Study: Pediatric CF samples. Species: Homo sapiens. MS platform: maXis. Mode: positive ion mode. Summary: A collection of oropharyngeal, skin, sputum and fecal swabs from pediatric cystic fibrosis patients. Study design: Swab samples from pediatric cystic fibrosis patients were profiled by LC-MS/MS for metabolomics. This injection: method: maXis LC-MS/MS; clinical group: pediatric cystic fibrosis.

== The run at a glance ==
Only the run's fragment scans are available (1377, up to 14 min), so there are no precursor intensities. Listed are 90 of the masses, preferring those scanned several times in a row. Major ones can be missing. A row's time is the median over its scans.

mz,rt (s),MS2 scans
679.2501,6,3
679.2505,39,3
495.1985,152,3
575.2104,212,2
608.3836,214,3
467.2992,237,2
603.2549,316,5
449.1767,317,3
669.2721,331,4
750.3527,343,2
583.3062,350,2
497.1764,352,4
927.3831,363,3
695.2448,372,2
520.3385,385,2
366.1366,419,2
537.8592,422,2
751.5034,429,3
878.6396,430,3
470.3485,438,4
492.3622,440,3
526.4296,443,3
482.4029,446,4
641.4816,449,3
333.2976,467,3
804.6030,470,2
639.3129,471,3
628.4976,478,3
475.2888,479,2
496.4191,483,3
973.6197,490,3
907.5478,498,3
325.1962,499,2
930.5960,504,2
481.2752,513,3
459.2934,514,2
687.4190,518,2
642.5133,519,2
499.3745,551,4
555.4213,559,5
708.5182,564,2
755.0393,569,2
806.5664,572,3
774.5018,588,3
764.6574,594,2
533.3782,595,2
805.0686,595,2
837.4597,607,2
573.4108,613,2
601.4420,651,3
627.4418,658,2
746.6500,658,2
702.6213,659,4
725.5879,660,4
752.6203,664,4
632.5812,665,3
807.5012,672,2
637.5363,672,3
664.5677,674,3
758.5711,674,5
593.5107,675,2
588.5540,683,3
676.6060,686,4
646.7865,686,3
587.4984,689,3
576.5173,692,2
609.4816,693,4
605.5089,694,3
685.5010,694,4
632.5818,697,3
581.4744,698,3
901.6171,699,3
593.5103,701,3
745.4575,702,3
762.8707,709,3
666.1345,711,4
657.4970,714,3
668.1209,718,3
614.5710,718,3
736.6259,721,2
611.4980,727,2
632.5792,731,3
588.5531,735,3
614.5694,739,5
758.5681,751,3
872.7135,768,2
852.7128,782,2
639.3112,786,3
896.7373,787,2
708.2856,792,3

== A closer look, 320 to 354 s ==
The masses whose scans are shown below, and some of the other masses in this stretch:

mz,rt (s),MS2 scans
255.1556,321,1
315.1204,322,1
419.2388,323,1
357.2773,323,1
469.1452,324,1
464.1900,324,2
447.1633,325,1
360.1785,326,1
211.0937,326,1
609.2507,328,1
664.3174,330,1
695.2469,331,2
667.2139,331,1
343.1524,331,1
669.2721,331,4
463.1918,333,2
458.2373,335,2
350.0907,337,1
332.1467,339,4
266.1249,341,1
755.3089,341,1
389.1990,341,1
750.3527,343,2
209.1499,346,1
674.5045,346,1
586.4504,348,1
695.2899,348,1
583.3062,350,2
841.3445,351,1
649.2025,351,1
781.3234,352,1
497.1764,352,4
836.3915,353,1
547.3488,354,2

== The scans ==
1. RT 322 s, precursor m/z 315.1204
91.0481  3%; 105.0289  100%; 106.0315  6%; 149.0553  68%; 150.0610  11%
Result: Ion formula C18H19O5+; adduct and structure open. This scan alone may not settle the call. Much of the strong signal is not assigned to this ion.

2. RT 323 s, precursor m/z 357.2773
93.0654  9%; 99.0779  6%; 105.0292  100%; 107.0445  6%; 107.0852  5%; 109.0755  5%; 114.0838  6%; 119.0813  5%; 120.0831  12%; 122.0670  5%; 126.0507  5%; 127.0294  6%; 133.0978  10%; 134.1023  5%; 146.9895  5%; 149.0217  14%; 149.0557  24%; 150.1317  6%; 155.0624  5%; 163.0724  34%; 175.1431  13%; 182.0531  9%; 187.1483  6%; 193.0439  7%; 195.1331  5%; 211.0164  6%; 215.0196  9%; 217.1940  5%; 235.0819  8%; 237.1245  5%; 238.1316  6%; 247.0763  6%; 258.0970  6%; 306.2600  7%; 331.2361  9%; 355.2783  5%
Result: By mass alone: 119.0813 C4H11N2O2+, 109.0755 C6H9N2+, 107.0852 C8H11+. No confident formula. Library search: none.

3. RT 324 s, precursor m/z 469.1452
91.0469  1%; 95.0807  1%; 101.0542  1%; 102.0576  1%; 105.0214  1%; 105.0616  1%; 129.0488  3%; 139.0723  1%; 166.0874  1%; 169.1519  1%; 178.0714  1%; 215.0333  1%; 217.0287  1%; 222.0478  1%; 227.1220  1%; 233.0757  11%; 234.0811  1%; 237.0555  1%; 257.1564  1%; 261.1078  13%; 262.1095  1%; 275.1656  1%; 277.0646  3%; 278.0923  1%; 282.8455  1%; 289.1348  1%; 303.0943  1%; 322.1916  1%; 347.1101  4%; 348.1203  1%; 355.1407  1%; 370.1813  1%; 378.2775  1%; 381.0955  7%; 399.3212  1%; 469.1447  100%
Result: Tentative composition C23H26NaO9+. This scan alone may not settle the call. (p = 0.81)

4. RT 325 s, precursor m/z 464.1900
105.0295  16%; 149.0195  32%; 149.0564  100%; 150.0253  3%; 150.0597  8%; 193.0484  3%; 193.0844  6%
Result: Ion formula C23H30NO9+; adduct and structure open. This scan alone may not settle the call. Much of the strong signal is not assigned to this ion.

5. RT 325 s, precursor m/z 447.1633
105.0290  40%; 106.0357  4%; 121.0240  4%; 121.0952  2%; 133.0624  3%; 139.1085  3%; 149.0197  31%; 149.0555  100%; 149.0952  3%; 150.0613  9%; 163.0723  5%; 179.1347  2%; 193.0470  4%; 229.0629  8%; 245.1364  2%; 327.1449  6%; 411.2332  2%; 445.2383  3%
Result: Tentative composition C23H27O9+. Another ion of the same compound would help confirm this. Much of the strong signal is not assigned to this ion.

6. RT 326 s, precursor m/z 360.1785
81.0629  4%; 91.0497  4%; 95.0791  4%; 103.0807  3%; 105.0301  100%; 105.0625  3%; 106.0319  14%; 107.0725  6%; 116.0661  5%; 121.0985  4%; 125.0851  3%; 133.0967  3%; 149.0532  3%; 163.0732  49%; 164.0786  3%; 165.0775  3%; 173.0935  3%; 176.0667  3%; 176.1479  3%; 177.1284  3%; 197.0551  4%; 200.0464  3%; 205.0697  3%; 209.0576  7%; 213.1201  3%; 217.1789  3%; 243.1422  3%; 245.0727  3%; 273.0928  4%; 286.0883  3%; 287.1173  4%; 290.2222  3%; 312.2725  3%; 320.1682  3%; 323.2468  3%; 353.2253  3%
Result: Tentative composition C20H26NO5+. Much of the strong signal is not assigned to this ion.

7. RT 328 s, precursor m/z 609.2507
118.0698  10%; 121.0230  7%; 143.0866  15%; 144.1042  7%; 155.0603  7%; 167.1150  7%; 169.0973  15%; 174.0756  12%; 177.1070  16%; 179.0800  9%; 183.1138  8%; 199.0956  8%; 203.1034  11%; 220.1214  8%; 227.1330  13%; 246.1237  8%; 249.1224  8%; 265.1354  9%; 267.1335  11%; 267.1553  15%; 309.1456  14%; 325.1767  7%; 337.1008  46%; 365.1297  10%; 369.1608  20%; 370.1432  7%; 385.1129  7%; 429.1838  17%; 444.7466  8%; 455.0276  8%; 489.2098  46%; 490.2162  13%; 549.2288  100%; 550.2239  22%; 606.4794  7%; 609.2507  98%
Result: Precursor loses C2H4O2 to 549.2288. No confident formula. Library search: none.

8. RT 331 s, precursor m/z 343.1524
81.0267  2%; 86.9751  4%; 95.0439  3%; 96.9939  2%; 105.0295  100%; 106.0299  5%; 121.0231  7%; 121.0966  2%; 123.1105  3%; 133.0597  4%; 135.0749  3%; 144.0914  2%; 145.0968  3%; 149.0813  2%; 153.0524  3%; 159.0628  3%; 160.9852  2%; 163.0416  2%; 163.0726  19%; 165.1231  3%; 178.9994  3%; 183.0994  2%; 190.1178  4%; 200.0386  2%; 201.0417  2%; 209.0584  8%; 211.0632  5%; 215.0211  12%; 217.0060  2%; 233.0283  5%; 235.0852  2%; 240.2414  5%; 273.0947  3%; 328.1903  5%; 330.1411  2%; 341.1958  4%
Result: C20H23O5+; most likely C20H22O5 as [M+H]+. No structure assigned. Much of the strong signal is not assigned to this ion.

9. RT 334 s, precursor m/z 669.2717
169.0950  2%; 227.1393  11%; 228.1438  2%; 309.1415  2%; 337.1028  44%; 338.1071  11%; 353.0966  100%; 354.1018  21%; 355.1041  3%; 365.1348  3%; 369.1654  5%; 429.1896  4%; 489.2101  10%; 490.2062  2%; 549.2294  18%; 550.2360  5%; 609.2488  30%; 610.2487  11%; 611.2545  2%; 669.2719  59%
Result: Precursor loses C2H4O2 to 609.2488, C6H12O6 to 489.2101. Tentative composition C30H46NaO15+. (p = 0.69)

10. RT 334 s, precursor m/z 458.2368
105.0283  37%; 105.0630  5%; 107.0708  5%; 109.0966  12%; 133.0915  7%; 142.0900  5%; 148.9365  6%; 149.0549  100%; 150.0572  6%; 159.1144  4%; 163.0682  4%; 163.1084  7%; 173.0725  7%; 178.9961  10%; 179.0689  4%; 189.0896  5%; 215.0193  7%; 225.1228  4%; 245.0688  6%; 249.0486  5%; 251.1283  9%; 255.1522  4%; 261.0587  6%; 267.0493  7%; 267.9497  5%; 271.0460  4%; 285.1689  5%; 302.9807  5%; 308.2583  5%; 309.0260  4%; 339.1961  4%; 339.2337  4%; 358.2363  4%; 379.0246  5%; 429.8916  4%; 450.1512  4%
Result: Tentative composition C22H36NO9+. Much of the strong signal is not assigned to this ion.

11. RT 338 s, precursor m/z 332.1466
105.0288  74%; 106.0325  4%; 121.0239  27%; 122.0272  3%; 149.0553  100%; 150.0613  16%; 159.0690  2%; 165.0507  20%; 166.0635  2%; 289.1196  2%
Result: Tentative composition C18H22NO5+. This scan alone may not settle the call. Much of the strong signal is not assigned to this ion.

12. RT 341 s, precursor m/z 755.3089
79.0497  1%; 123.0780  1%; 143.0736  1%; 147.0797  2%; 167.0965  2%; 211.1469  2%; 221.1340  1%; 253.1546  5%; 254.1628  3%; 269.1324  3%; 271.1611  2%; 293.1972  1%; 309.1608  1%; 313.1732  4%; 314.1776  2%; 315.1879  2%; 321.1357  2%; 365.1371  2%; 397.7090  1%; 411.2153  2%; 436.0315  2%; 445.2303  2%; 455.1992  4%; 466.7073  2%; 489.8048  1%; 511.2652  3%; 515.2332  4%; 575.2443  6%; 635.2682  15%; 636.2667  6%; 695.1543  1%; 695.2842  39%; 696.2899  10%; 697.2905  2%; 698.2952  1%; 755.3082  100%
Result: Precursor loses C6H12O6 to 575.2443. Tentative composition C34H52NaO17+. (p = 0.67)

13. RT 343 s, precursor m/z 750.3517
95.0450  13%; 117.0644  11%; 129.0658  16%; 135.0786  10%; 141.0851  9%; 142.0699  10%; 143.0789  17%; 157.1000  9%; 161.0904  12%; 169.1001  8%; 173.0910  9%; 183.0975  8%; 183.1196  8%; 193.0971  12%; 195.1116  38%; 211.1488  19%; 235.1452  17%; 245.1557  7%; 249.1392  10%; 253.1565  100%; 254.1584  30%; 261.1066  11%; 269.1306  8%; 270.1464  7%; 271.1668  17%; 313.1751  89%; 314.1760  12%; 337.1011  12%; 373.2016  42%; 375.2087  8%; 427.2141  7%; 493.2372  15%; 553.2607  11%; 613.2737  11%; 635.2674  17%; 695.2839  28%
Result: Tentative composition C34H56NO17+. Another ion of the same compound would help confirm this.

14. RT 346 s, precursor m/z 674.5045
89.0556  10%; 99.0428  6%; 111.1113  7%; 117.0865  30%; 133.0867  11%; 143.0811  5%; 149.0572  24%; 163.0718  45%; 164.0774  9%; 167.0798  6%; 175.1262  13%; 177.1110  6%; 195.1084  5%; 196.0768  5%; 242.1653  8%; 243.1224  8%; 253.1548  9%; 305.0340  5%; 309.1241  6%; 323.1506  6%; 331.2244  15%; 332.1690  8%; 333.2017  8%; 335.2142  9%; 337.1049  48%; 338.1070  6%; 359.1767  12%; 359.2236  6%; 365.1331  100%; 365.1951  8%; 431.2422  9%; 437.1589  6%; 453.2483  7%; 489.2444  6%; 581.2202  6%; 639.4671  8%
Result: Tentative composition C33H72NO12+. The call may need more than this one scan.

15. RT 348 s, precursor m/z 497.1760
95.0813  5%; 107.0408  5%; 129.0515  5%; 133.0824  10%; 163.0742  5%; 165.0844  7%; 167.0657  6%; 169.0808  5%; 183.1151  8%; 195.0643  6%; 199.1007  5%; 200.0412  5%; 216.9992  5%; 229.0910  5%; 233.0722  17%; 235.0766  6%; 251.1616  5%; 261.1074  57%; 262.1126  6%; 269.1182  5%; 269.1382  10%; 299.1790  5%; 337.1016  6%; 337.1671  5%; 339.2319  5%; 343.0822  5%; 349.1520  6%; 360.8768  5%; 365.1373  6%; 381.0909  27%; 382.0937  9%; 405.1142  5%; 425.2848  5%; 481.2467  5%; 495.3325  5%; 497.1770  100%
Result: Tentative composition C25H30NaO9+. This scan alone may not settle the call.

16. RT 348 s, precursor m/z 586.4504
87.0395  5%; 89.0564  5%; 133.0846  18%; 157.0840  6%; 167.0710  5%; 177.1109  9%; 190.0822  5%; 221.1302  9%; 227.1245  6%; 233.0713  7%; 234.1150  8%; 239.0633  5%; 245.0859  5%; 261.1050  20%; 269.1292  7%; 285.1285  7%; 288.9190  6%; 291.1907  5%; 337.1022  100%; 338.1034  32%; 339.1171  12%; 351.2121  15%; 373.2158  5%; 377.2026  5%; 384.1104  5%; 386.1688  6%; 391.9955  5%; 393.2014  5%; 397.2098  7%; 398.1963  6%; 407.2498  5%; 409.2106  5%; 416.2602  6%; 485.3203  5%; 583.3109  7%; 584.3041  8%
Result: Tentative composition C29H64NO10+. The call may need more than this one scan. Much of the strong signal is not assigned to this ion.

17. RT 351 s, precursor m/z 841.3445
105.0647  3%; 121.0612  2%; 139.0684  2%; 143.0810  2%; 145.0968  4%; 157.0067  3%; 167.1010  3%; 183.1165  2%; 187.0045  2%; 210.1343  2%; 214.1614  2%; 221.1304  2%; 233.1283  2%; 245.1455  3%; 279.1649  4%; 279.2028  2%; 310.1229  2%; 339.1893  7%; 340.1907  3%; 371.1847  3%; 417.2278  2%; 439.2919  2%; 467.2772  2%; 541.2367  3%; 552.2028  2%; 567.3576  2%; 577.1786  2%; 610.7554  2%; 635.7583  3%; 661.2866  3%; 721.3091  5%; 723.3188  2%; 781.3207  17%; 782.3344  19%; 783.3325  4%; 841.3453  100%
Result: Precursor loses C2H4O2 to 781.3207. By mass alone: 145.0968 C6H13N2O2+, 143.0810 C6H11N2O2+. No confident formula. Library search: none.

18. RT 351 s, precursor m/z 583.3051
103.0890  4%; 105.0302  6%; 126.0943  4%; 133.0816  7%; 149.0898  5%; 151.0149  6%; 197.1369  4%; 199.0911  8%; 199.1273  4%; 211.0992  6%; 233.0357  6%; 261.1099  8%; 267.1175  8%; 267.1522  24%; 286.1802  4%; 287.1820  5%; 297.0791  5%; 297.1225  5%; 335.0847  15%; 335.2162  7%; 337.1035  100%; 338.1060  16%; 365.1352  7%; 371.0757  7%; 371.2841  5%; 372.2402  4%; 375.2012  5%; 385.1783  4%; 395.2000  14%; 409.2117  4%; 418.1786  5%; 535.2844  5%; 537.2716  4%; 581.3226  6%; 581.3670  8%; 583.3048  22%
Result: Tentative composition C28H48NaO11+. Another ion of the same compound would help confirm this. Much of the strong signal is not assigned to this ion.

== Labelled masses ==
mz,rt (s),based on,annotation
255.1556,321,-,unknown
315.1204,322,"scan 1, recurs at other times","probably C18H19O5+ (the spectrum may be mixed) (perhaps background, or a peak's tail)"
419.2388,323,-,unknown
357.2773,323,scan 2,unknown
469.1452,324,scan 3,tentatively C23H26NaO9+
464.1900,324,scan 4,probably C23H30NO9+ (the spectrum may be mixed)
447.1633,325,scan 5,tentatively C23H27O9+ (the spectrum may be mixed)
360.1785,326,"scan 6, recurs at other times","tentatively C20H26NO5+ (the spectrum may be mixed) (perhaps background, or a peak's tail)"
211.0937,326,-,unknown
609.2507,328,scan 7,unknown
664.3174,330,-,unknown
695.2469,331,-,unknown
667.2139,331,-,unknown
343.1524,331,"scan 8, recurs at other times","probably C20H22O5 [M+H]+ (the spectrum may be mixed) (perhaps background, or a peak's tail)"
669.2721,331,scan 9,tentatively C30H46NaO15+
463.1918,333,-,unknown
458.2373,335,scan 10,tentatively C22H36NO9+ (the spectrum may be mixed)
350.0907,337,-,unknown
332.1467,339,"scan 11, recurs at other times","tentatively C18H22NO5+ (the spectrum may be mixed) (perhaps background, or a peak's tail)"
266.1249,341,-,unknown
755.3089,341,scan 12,tentatively C34H52NaO17+
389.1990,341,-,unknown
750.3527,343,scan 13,tentatively C34H56NO17+
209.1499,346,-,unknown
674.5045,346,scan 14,tentatively C33H72NO12+
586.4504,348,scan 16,tentatively C29H64NO10+ (the spectrum may be mixed)
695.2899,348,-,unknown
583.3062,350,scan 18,tentatively C28H48NaO11+ (the spectrum may be mixed)
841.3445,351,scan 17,unknown
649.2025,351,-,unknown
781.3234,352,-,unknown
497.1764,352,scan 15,tentatively C25H30NaO9+
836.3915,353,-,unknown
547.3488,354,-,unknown